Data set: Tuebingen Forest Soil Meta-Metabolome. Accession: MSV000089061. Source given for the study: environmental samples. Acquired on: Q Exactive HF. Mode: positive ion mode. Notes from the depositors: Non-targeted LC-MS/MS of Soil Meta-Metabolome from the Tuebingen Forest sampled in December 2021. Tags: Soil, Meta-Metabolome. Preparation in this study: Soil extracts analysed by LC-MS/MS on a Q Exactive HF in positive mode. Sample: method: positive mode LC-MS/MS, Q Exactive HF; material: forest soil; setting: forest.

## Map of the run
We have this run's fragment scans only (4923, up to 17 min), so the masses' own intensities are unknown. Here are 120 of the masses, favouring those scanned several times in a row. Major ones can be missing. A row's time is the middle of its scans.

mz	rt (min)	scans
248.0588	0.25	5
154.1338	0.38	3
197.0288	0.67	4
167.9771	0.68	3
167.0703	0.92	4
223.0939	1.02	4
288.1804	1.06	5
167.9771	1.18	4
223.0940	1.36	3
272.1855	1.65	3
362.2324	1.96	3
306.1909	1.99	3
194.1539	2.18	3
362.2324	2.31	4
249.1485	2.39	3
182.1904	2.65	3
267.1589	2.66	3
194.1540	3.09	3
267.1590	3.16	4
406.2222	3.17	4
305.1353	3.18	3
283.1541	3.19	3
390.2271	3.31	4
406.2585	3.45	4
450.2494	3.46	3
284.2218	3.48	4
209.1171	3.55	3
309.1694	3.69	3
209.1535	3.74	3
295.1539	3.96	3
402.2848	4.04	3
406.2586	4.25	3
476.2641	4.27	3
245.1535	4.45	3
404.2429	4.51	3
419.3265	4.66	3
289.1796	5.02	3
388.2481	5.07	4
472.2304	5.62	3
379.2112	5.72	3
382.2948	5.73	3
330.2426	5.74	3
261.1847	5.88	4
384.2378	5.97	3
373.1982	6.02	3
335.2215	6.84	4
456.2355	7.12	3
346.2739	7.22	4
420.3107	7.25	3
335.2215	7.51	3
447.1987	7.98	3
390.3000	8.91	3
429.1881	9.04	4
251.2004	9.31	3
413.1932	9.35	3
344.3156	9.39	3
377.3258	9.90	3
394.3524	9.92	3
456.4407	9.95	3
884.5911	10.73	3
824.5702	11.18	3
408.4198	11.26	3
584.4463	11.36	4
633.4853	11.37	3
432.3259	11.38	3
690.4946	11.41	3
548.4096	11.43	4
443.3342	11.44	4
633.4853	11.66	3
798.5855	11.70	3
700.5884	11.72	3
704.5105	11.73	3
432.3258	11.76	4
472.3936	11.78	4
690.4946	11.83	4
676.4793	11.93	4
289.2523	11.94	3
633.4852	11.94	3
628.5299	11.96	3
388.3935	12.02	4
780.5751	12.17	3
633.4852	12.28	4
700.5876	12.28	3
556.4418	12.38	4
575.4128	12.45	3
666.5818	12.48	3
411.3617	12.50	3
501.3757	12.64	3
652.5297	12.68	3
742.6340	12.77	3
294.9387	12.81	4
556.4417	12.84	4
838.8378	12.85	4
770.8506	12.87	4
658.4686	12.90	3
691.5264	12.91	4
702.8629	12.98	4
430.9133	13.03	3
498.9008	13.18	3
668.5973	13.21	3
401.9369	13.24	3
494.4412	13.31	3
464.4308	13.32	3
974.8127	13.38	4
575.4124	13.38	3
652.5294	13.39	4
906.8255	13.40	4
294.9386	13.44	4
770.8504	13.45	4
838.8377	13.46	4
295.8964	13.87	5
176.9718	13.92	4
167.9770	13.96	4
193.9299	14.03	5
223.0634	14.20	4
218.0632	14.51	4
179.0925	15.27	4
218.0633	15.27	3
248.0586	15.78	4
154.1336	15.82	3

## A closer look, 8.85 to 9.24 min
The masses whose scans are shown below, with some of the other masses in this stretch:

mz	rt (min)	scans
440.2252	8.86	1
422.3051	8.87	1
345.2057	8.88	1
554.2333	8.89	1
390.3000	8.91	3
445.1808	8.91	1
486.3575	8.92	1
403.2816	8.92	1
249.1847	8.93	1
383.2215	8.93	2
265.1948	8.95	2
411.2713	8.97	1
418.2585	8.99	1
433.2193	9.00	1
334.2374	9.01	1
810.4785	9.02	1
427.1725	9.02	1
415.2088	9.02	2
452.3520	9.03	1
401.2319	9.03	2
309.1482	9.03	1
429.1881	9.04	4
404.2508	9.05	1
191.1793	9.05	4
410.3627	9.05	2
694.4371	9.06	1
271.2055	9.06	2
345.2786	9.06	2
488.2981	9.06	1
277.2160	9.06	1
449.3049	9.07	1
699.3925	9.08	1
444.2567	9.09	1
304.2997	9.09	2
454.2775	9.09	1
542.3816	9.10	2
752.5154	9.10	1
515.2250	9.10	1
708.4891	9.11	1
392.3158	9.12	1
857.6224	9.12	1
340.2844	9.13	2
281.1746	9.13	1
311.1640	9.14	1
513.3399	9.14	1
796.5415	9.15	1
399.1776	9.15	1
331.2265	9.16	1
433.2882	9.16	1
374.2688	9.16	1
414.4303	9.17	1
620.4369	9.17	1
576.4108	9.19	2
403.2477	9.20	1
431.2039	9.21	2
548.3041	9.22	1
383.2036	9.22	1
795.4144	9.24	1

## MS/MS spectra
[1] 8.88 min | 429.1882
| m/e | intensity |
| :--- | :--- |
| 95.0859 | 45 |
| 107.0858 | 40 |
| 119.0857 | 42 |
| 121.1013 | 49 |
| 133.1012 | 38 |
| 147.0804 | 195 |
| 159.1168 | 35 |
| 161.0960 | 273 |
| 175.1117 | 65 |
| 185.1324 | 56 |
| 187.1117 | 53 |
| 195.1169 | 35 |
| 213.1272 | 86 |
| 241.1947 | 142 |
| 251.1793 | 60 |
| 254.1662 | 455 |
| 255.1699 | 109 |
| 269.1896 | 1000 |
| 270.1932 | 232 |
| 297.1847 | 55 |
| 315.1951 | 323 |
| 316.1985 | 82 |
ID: Fragments with one fitting formula: 161.0960 C11H13O+. Ranked ion formulas (unconfirmed): C22H30NaO7+, score 0.25. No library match.

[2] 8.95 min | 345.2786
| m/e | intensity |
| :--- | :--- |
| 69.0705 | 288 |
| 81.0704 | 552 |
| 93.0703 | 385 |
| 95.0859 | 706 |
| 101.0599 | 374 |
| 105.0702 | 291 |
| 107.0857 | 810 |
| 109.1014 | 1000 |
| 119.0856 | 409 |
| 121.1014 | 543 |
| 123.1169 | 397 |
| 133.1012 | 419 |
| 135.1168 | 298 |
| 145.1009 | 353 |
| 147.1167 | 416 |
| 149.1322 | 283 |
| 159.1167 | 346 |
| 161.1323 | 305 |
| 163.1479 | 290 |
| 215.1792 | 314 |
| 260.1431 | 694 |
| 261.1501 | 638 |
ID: The ion is C23H37O2+. (p = 0.99).
Assigned peaks: 215.1792 = C16H23+ | 163.1479 = C12H19+ | 161.1323 = C12H17+ | 149.1322 = C11H17+ | 119.0856 = C9H11+ | 109.1014 = C8H13+ | 107.0857 = C8H11+ | 105.0702 = C8H9+ | 101.0599 = C5H9O2+ | 95.0859 = C7H11+ | 93.0703 = C7H9+ | 81.0704 = C6H9+ | 69.0705 = C5H9+

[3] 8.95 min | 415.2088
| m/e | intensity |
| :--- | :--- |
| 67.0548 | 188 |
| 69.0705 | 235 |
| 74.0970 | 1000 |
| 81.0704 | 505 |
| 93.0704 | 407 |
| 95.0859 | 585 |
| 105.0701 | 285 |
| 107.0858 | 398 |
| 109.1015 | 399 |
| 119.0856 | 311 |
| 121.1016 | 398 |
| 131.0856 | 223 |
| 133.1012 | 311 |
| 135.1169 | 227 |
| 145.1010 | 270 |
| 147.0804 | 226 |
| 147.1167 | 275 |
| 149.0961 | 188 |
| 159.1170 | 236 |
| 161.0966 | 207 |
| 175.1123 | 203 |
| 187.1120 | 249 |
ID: C22H32NaO6+; most likely C22H32O6 as [M+Na]+. No structure assigned. (p = 0.92).
Assigned peaks: 187.1120 = C13H15O+ | 175.1123 = C12H15O+ | 161.0966 = C11H13O+ | 149.0961 = C10H13O+ | 119.0856 = C9H11+ | 109.1015 = C8H13+ | 107.0858 = C8H11+ | 105.0701 = C8H9+ | 95.0859 = C7H11+ | 93.0704 = C7H9+ | 81.0704 = C6H9+ | 69.0705 = C5H9+ | 67.0548 = C5H7+

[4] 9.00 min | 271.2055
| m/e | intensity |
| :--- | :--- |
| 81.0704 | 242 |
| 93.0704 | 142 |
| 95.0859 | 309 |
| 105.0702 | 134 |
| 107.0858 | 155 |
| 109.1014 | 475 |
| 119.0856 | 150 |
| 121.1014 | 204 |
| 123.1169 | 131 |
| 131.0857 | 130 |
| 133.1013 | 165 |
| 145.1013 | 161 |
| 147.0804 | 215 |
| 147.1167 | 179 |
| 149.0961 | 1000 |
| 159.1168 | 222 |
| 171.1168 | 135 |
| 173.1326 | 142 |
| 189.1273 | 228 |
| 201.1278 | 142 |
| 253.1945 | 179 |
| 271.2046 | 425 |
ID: The ion is C19H27O+. (p = 1.00).
Assigned peaks: 271.2046 = C19H27O+ precursor | 253.1945 = C19H25+ loss of H2O | 201.1278 = C14H17O+ loss of C5H10 | 189.1273 = C13H17O+ loss of C6H10 | 149.0961 = C10H13O+ | 119.0856 = C9H11+ | 109.1014 = C8H13+ | 107.0858 = C8H11+ | 105.0702 = C8H9+ | 95.0859 = C7H11+ | 93.0704 = C7H9+ | 81.0704 = C6H9+

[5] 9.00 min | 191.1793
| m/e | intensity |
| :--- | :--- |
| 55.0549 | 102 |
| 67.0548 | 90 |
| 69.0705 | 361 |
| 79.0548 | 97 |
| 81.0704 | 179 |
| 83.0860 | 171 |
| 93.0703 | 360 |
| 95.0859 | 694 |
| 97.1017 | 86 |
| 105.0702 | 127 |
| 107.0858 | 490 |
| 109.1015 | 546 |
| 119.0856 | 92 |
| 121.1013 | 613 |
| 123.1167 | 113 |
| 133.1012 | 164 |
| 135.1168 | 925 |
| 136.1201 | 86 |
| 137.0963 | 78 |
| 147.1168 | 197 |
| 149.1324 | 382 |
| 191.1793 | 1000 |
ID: The ion is C14H23+. (p = 1.00).
Assigned peaks: 191.1793 = C14H23+ precursor | 149.1324 = C11H17+ loss of C3H6 | 119.0856 = C9H11+ loss of C5H12 | 109.1015 = C8H13+ loss of C6H10 | 107.0858 = C8H11+ loss of C6H12 | 105.0702 = C8H9+ loss of C6H14 | 97.1017 = C7H13+ loss of C7H10 | 95.0859 = C7H11+ loss of C7H12 | 93.0703 = C7H9+ loss of C7H14 | 83.0860 = C6H11+ | 81.0704 = C6H9+ | 79.0548 = C6H7+ | 69.0705 = C5H9+ | 67.0548 = C5H7+ | 55.0549 = C4H7+

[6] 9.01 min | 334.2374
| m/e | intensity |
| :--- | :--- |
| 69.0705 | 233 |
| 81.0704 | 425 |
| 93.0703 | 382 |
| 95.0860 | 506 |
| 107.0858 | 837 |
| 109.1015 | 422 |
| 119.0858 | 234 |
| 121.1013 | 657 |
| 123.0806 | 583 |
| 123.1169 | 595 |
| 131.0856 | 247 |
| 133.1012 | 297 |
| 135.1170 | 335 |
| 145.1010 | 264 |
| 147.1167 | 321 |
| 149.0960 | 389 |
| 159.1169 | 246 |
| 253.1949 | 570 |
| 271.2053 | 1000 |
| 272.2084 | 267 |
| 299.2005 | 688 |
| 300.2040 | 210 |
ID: The ion is C20H32NO3+. (p = 1.00).
Assigned peaks: 299.2005 = C20H27O2+ loss of H2O + NH3 | 271.2053 = C19H27O+ loss of CH5NO2 | 253.1949 = C19H25+ | 149.0960 = C10H13O+ | 123.0806 = C8H11O+ | 119.0858 = C9H11+ | 109.1015 = C8H13+ | 107.0858 = C8H11+ | 95.0860 = C7H11+ | 93.0703 = C7H9+ | 81.0704 = C6H9+ | 69.0705 = C5H9+

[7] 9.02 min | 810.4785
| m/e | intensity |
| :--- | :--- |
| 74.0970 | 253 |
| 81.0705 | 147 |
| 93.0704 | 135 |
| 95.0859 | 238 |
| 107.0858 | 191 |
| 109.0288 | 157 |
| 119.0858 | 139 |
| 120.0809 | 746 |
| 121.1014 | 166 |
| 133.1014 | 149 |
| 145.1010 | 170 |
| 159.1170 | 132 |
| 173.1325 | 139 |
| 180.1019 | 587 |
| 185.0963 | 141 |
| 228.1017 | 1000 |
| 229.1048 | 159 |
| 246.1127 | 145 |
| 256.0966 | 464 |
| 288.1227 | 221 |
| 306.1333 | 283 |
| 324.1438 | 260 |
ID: Tentative composition C46H68NO11+. (p = 0.58).
Assigned peaks: 324.1438 = C16H22NO6+ | 306.1333 = C16H20NO5+ | 288.1227 = C16H18NO4+ | 256.0966 = C15H14NO3+ | 246.1127 = C14H16NO3+ | 228.1017 = C14H14NO2+ | 185.0963 = C13H13O+ | 180.1019 = C10H14NO2+ | 120.0809 = C8H10N+ | 119.0858 = C9H11+ | 109.0288 = C6H5O2+ | 107.0858 = C8H11+ | 95.0859 = C7H11+ | 93.0704 = C7H9+ | 81.0705 = C6H9+ | 74.0970 = C4H12N+

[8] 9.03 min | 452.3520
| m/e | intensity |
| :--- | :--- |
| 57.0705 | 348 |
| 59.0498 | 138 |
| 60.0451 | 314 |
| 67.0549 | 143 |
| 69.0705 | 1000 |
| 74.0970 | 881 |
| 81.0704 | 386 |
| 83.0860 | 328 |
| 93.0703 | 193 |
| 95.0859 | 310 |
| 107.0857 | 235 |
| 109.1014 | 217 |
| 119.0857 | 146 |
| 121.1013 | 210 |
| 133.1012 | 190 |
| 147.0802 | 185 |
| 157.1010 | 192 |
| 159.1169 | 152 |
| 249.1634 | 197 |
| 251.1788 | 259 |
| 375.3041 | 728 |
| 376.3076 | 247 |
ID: The ion is C30H46NO2+. Another ion of the same compound would help confirm this. (p = 0.90).
Assigned peaks: 375.3041 = C28H39+ loss of C2H7NO2 | 249.1634 = C19H21+ | 119.0857 = C9H11+ | 109.1014 = C8H13+ | 107.0857 = C8H11+ | 95.0859 = C7H11+ | 93.0703 = C7H9+ | 83.0860 = C6H11+ | 81.0704 = C6H9+ | 74.0970 = C4H12N+ | 69.0705 = C5H9+ | 67.0549 = C5H7+ | 60.0451 = C2H6NO+ | 59.0498 = C3H7O+ | 57.0705 = C4H9+

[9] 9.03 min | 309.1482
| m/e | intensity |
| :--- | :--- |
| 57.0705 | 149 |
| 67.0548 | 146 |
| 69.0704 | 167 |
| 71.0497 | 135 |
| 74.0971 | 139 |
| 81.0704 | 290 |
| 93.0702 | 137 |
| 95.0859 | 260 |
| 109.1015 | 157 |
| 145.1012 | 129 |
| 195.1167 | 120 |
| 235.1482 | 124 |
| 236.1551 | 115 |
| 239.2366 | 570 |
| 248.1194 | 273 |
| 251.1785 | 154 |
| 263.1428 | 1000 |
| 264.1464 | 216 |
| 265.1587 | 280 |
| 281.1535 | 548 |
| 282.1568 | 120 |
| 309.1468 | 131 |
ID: Tentative composition C20H21O3+. (p = 0.50).
Assigned peaks: 309.1468 = C20H21O3+ precursor | 281.1535 = C19H21O2+ loss of CO | 265.1587 = C19H21O+ loss of CO2 | 263.1428 = C19H19O+ loss of CH2O2 | 248.1194 = C18H16O+• | 235.1482 = C18H19+ loss of C2H2O3 | 195.1167 = C15H15+ | 109.1015 = C8H13+ | 95.0859 = C7H11+ | 93.0702 = C7H9+ | 81.0704 = C6H9+ | 71.0497 = C4H7O+ | 69.0704 = C5H9+ | 67.0548 = C5H7+ | 57.0705 = C4H9+
Ranked candidates for C20H22O4 [M+H-H2O]+: Cc1cc(=O)c(C)c2c3c1CC1C4CC(C)C(CC2)(C(=O)O4)C31O (7%) | Arthrinin B, C=Cc1c(C)cc2c(c1O)C13CC1CCC1(C)C(=O)OC(C2O)C13 (5%) | Cc1c2c3c(cc(=O)c1C)CCC14C(=O)OC(CC1C)C(C2)C34O (3%) | something else (85%)

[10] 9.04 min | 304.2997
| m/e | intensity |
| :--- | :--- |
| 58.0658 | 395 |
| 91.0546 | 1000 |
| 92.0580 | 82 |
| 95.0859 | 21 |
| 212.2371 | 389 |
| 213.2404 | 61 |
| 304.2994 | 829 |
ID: [M]+ of C21H38N: Benzododecinium, CCCCCCCCCCCC[N+](C)(C)Cc1ccccc1, or an isomer much like it. (p = 0.96).
Assigned peaks: 304.2994 = C21H38N+ precursor | 212.2371 = C14H30N+ loss of C7H8 | 91.0546 = C7H7+ | 58.0658 = C3H8N+

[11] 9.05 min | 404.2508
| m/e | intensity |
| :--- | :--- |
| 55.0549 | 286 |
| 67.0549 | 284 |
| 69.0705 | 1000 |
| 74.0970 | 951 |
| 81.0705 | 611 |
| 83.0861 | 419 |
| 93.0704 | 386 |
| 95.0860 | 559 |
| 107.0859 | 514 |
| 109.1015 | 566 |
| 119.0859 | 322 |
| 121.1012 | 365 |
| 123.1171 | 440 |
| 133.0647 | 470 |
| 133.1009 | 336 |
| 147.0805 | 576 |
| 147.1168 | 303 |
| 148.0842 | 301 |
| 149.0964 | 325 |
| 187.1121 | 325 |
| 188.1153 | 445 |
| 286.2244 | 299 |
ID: C24H35O5+; most likely C24H34O5 as [M+H]+. No structure assigned. What was isolated is the M+1 isotope of that ion. (p = 0.78)

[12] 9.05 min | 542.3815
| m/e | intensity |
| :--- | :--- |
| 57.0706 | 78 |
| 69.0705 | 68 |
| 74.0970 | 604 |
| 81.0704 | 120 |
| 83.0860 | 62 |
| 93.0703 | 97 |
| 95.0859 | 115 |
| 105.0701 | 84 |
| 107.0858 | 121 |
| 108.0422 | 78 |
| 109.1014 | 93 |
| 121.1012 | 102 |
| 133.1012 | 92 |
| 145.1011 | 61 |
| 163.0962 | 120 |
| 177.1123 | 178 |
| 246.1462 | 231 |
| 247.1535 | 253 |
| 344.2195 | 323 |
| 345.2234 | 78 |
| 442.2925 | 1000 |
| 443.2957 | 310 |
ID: Fragments with one fitting formula: 109.1014 C8H13+, 107.0858 C8H11+, 105.0701 C8H9+, 95.0859 C7H11+, 93.0703 C7H9+, 83.0860 C6H11+, 81.0704 C6H9+, 74.0970 C4H12N+. Ranked ion formulas (unconfirmed): C26H57NO8P+, score 0.23. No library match.

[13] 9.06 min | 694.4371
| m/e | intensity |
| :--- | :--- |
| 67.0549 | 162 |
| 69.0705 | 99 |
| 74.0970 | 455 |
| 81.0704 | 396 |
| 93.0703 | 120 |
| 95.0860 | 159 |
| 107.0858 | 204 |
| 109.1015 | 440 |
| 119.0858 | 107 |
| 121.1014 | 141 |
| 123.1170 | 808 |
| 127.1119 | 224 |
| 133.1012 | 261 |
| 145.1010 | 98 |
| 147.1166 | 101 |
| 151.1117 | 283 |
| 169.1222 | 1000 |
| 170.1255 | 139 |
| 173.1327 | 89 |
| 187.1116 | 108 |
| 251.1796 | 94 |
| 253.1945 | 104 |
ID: Ranked ion formulas (unconfirmed): C34H64NO13+, score 0.72. Assuming C34H64NO13+: assigned product ions: 253.1945 C19H25+, 251.1796 C19H23+, 187.1116 C13H15O+, 169.1222 C10H17O2+, 151.1117 C10H15O+, 127.1119 C8H15O+, 119.0858 C9H11+, 109.1015 C8H13+, 107.0858 C8H11+, 95.0860 C7H11+, 93.0703 C7H9+, 81.0704 C6H9+, 69.0705 C5H9+, 67.0549 C5H7+. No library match.

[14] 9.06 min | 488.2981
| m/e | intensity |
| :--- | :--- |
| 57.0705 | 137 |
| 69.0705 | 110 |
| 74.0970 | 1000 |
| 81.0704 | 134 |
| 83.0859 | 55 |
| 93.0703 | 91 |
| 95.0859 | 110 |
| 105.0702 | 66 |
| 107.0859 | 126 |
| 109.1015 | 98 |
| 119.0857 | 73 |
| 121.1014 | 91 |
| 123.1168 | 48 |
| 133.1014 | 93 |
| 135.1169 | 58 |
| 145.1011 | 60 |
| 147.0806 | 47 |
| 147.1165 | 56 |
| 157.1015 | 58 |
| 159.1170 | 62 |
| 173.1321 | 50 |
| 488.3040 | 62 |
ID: Tentative composition C26H43NNaO6+. Another ion of the same compound would help confirm this. (p = 0.74).
Assigned peaks: 488.3040 = C26H43NNaO6+ precursor | 119.0857 = C9H11+ | 109.1015 = C8H13+ | 107.0859 = C8H11+ | 105.0702 = C8H9+ | 95.0859 = C7H11+ | 93.0703 = C7H9+ | 83.0859 = C6H11+ | 81.0704 = C6H9+ | 74.0970 = C4H12N+ | 69.0705 = C5H9+ | 57.0705 = C4H9+

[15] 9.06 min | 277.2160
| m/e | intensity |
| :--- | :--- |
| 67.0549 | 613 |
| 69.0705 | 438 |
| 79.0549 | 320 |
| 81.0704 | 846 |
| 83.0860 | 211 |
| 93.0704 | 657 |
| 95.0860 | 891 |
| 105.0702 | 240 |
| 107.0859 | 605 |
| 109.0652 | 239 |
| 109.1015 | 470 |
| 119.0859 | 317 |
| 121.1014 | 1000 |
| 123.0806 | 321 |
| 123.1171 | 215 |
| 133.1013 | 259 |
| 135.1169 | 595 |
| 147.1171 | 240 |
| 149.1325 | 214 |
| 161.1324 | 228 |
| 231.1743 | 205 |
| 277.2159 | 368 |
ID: The ion is C18H29O2+. (p = 1.00).
Assigned peaks: 277.2159 = C18H29O2+ precursor | 231.1743 = C16H23O+ loss of C2H6O | 161.1324 = C12H17+ | 149.1325 = C11H17+ | 123.0806 = C8H11O+ | 119.0859 = C9H11+ | 109.1015 = C8H13+ | 109.0652 = C7H9O+ | 107.0859 = C8H11+ | 105.0702 = C8H9+ | 95.0860 = C7H11+ | 93.0704 = C7H9+ | 83.0860 = C6H11+ | 81.0704 = C6H9+ | 79.0549 = C6H7+ | 69.0705 = C5H9+ | 67.0549 = C5H7+

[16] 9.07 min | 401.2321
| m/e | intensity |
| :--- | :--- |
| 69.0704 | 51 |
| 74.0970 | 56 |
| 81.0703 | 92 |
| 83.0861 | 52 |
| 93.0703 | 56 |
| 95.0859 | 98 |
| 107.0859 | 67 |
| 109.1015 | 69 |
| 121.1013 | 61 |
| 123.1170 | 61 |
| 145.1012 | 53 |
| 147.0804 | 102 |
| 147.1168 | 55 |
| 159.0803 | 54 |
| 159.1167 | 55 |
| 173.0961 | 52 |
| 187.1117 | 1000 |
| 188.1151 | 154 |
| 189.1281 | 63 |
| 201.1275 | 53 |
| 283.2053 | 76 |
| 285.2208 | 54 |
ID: Tentatively Abiesadine q, CC(C)c1ccc2c(c1)C(=O)CC1C(C)(COC(=O)CCC(=O)O)CCCC21C or a related isomer (C24H32O5, [M+H]+). (p = 0.52). Likely class: Prenol lipids.
Assigned peaks: 285.2208 = C20H29O+ | 283.2053 = C20H27O+ | 201.1275 = C14H17O+ | 189.1281 = C13H17O+ | 187.1117 = C13H15O+ | 173.0961 = C12H13O+ | 159.0803 = C11H11O+ | 109.1015 = C8H13+ | 107.0859 = C8H11+ | 95.0859 = C7H11+ | 93.0703 = C7H9+ | 83.0861 = C6H11+ | 81.0703 = C6H9+ | 69.0704 = C5H9+
Ranked candidates for C24H32O5 [M+H]+: Abiesadine q, CC(C)c1ccc2c(c1)C(=O)CC1C(C)(COC(=O)CCC(=O)O)CCCC21C (40%) | COC(=O)CC(=O)OCC1(C)CCCC2(C)c3ccc(C(C)C)cc3C(=O)CC12 (in silico) (4%) | something else (56%)

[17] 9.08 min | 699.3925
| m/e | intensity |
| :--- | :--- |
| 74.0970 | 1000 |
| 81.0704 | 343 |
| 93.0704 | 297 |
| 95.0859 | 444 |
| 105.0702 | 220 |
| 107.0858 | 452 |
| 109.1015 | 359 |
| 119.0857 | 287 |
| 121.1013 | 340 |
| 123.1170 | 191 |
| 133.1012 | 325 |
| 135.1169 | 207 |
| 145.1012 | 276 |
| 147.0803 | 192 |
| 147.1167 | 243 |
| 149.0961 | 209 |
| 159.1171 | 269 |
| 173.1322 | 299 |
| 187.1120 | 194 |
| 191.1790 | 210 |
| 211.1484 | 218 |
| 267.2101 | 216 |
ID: Fragments with one fitting formula: 149.0961 C10H13O+, 119.0857 C9H11+, 109.1015 C8H13+, 107.0858 C8H11+, 105.0702 C8H9+, 95.0859 C7H11+, 93.0704 C7H9+, 81.0704 C6H9+, 74.0970 C4H12N+. No confident formula. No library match.

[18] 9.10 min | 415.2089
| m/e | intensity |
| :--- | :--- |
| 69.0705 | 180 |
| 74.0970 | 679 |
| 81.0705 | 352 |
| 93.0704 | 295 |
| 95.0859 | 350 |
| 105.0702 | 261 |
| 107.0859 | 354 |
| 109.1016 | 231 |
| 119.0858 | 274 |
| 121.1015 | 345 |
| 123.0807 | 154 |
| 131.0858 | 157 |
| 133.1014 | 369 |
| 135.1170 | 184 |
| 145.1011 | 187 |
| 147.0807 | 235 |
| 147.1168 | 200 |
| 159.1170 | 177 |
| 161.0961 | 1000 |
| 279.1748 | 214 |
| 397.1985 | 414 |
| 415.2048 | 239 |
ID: C22H32NaO6+; most likely C22H32O6 as [M+Na]+. No structure assigned. (p = 0.78).
Assigned peaks: 397.1985 = C22H30NaO5+ loss of H2O | 279.1748 = C20H23O+ | 161.0961 = C11H13O+ | 123.0807 = C8H11O+ | 119.0858 = C9H11+ | 109.1016 = C8H13+ | 107.0859 = C8H11+ | 105.0702 = C8H9+ | 95.0859 = C7H11+ | 93.0704 = C7H9+ | 81.0705 = C6H9+ | 69.0705 = C5H9+

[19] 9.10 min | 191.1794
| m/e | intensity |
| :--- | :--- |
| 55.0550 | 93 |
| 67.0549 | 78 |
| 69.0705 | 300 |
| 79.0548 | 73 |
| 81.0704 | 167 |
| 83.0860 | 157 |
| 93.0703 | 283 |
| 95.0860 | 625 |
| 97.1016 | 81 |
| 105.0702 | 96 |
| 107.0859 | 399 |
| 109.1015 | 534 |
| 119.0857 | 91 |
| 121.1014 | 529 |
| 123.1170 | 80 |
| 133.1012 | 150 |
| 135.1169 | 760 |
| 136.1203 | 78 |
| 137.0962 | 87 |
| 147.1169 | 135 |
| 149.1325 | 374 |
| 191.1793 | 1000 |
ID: The ion is C14H23+. Possibly formed in the source. (p = 1.00).
Assigned peaks: 191.1793 = C14H23+ precursor | 149.1325 = C11H17+ loss of C3H6 | 119.0857 = C9H11+ loss of C5H12 | 109.1015 = C8H13+ loss of C6H10 | 107.0859 = C8H11+ loss of C6H12 | 105.0702 = C8H9+ loss of C6H14 | 97.1016 = C7H13+ loss of C7H10 | 95.0860 = C7H11+ loss of C7H12 | 93.0703 = C7H9+ loss of C7H14 | 83.0860 = C6H11+ | 81.0704 = C6H9+ | 79.0548 = C6H7+ | 69.0705 = C5H9+ | 67.0549 = C5H7+ | 55.0550 = C4H7+

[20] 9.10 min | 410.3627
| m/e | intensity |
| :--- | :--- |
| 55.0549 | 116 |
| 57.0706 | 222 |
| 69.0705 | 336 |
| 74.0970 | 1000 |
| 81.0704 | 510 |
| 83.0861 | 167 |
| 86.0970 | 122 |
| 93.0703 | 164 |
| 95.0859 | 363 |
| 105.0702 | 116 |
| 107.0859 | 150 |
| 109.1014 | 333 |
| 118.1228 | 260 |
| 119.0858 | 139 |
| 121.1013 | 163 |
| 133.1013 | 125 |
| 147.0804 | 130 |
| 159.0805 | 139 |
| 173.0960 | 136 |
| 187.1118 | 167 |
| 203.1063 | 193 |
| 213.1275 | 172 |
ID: The ion is C25H48NO3+. (p = 0.91).
Assigned peaks: 187.1118 = C13H15O+ | 173.0960 = C12H13O+ | 159.0805 = C11H11O+ | 119.0858 = C9H11+ | 118.1228 = C6H16NO+ | 109.1014 = C8H13+ | 107.0859 = C8H11+ | 105.0702 = C8H9+ | 95.0859 = C7H11+ | 93.0703 = C7H9+ | 86.0970 = C5H12N+ | 83.0861 = C6H11+ | 81.0704 = C6H9+ | 74.0970 = C4H12N+ | 69.0705 = C5H9+ | 57.0706 = C4H9+ | 55.0549 = C4H7+

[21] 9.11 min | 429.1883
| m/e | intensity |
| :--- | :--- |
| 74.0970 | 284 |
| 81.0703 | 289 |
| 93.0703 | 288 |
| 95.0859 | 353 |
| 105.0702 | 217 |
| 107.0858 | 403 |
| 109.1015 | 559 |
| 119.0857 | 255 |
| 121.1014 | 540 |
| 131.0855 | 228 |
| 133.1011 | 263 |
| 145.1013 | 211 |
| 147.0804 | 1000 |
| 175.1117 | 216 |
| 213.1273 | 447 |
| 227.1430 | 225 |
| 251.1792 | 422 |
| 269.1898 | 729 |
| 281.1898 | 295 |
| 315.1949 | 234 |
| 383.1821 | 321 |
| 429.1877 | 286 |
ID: C22H30NaO7+; most likely C22H30O7 as [M+Na]+. No structure assigned. (p = 0.79).
Assigned peaks: 429.1877 = C22H30NaO7+ precursor | 281.1898 = C20H25O+ | 269.1898 = C19H25O+ | 251.1792 = C19H23+ | 227.1430 = C16H19O+ | 213.1273 = C15H17O+ | 175.1117 = C12H15O+ | 119.0857 = C9H11+ | 109.1015 = C8H13+ | 107.0858 = C8H11+ | 105.0702 = C8H9+ | 95.0859 = C7H11+ | 93.0703 = C7H9+ | 81.0703 = C6H9+

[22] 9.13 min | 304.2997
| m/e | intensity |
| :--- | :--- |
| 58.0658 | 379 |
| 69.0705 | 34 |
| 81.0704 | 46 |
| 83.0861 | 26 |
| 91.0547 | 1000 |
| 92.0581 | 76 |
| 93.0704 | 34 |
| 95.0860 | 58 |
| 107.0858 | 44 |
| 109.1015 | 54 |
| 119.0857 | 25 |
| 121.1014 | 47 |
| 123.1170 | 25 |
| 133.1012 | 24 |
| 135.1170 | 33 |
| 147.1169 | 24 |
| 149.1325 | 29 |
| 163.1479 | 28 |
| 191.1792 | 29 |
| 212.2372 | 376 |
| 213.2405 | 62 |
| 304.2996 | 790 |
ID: [M]+ of C21H38N: Benzododecinium, CCCCCCCCCCCC[N+](C)(C)Cc1ccccc1, or an isomer much like it. (p = 0.92).
Assigned peaks: 304.2996 = C21H38N+ precursor | 212.2372 = C14H30N+ loss of C7H8 | 109.1015 = C8H13+ | 107.0858 = C8H11+ | 95.0860 = C7H11+ | 91.0547 = C7H7+ | 81.0704 = C6H9+ | 58.0658 = C3H8N+

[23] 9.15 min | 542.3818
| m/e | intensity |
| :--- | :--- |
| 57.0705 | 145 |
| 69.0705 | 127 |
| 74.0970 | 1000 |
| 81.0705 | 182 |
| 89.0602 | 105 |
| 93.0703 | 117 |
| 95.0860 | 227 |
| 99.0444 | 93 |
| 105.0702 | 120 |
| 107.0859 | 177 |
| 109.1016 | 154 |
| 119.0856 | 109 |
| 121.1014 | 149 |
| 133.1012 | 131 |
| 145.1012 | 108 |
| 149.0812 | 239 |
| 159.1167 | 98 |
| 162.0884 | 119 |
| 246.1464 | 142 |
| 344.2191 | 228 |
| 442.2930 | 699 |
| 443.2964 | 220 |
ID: Fragments with one fitting formula: 149.0812 C6H13O4+, 119.0856 C9H11+, 109.1016 C8H13+, 107.0859 C8H11+, 105.0702 C8H9+, 99.0444 C5H7O2+, 95.0860 C7H11+, 93.0703 C7H9+, 89.0602 C4H9O2+, 74.0970 C4H12N+. Ranked ion formulas (unconfirmed): C26H57NO8P+, score 0.11. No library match.

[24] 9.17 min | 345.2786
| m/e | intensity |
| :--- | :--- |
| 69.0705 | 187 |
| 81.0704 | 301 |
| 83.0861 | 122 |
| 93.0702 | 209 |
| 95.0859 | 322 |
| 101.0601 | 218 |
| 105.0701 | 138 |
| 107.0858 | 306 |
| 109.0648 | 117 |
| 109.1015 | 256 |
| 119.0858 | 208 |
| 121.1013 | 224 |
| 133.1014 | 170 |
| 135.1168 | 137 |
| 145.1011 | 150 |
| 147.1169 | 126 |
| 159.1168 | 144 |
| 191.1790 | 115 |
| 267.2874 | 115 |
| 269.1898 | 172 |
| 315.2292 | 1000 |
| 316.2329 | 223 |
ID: Tentative composition C23H37O2+. (p = 0.81).
Assigned peaks: 191.1790 = C14H23+ | 119.0858 = C9H11+ | 109.1015 = C8H13+ | 109.0648 = C7H9O+ | 107.0858 = C8H11+ | 105.0701 = C8H9+ | 101.0601 = C5H9O2+ | 95.0859 = C7H11+ | 93.0702 = C7H9+ | 83.0861 = C6H11+ | 81.0704 = C6H9+ | 69.0705 = C5H9+
Ranked candidates for C23H36O2 [M+H]+: Cardanolide, CC12CCCCC1CCC1C2CCC2(C)C(C3COC(=O)C3)CCC12 (15%) | Becocalcidiol, C=C1C(O)CC(=CC=C2CCCC3(C)C2CCC3C(C)CC)CC1O (9%) | Dimepregnen, CC(=O)C1C(C)CC2C3CC(C)C4=CC(O)CCC4(C)C3CCC21C (6%) | 24-nor-9,10-seco-5,7,10(19)-cholatriene-3,22-diol, C=C1CCC(O)CC1=CC=C1CCCC2(C)C1CCC2C(C)C(C)O (4%) | something else (66%)

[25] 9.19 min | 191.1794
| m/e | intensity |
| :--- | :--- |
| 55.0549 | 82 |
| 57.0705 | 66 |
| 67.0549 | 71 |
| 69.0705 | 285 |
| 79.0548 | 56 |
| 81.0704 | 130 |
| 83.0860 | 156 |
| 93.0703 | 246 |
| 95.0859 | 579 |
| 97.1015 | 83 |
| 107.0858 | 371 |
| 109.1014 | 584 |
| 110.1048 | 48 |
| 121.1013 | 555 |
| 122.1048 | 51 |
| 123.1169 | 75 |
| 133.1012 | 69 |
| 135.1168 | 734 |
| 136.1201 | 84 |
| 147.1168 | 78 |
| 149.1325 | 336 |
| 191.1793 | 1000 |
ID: The ion is C14H23+. Possibly formed in the source. (p = 1.00).
Assigned peaks: 191.1793 = C14H23+ precursor | 149.1325 = C11H17+ loss of C3H6 | 109.1014 = C8H13+ loss of C6H10 | 107.0858 = C8H11+ loss of C6H12 | 97.1015 = C7H13+ loss of C7H10 | 95.0859 = C7H11+ loss of C7H12 | 93.0703 = C7H9+ loss of C7H14 | 83.0860 = C6H11+ | 81.0704 = C6H9+ | 79.0548 = C6H7+ | 69.0705 = C5H9+ | 67.0549 = C5H7+ | 57.0705 = C4H9+ | 55.0549 = C4H7+

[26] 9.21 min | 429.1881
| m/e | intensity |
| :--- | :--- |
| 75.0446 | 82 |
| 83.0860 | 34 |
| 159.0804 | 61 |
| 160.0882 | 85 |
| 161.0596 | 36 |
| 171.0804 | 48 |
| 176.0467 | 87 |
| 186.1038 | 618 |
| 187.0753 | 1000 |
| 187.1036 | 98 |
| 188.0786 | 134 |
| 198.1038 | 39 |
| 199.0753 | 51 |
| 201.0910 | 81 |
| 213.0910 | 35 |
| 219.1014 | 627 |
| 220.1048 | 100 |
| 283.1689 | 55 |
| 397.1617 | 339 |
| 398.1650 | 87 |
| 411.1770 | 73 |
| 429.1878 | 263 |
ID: C22H30NaO7+; most likely C22H30O7 as [M+Na]+. No structure assigned. This scan alone may not settle the call. (p = 0.73).
Assigned peaks: 429.1878 = C22H30NaO7+ precursor | 397.1617 = C21H26NaO6+ loss of CH4O | 283.1689 = C19H23O2+ | 219.1014 = C13H15O3+ | 201.0910 = C13H13O2+ | 199.0753 = C13H11O2+ | 187.0753 = C12H11O2+ | 186.1038 = C13H14O+• | 171.0804 = C12H11O+ | 159.0804 = C11H11O+ | 75.0446 = C3H7O2+

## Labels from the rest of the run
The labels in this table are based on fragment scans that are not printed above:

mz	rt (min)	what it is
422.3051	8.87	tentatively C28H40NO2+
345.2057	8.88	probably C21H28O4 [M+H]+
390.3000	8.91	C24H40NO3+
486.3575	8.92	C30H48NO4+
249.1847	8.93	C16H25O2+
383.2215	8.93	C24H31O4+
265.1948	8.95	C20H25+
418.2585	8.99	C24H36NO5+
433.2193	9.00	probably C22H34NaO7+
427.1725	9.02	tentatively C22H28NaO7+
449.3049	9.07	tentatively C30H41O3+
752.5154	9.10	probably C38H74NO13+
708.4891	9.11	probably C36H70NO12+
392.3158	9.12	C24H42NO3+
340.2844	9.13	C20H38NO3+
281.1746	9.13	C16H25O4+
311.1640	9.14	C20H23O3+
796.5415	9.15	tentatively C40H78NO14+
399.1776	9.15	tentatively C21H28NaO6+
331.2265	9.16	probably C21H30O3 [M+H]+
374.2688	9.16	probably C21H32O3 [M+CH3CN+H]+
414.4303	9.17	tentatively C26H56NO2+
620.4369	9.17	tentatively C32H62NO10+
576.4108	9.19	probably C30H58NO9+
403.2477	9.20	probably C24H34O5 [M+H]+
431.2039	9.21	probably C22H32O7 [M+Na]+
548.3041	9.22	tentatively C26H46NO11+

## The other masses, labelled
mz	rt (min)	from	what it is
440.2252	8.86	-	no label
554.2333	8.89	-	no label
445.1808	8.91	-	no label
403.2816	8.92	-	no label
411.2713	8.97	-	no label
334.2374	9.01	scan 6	C20H32NO3+
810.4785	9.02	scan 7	tentatively C46H68NO11+
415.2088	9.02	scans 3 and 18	probably C22H32O6 [M+Na]+
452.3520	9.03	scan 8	probably C30H46NO2+
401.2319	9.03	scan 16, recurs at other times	tentatively Abiesadine q or an isomer, C24H32O5 [M+H]+ (perhaps background, or a peak's tail)
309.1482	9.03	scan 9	tentatively C20H21O3+
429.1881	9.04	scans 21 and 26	probably C22H30O7 [M+Na]+
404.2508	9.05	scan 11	perhaps an isotope peak of C24H35O5+
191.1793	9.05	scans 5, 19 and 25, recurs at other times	C14H23+ (perhaps background, or a peak's tail)
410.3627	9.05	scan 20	C25H48NO3+
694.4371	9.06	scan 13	no label
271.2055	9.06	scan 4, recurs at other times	C19H27O+ (perhaps background, or a peak's tail)
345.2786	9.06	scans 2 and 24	C23H37O2+
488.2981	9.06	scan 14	tentatively C26H43NNaO6+
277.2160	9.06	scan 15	C18H29O2+
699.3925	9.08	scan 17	no label
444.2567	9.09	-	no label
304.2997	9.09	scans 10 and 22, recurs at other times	Benzododecinium or an isomer, C21H38N [M]+, usually a lab contaminant (perhaps background, or a peak's tail)
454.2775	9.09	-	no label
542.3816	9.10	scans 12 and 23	no label
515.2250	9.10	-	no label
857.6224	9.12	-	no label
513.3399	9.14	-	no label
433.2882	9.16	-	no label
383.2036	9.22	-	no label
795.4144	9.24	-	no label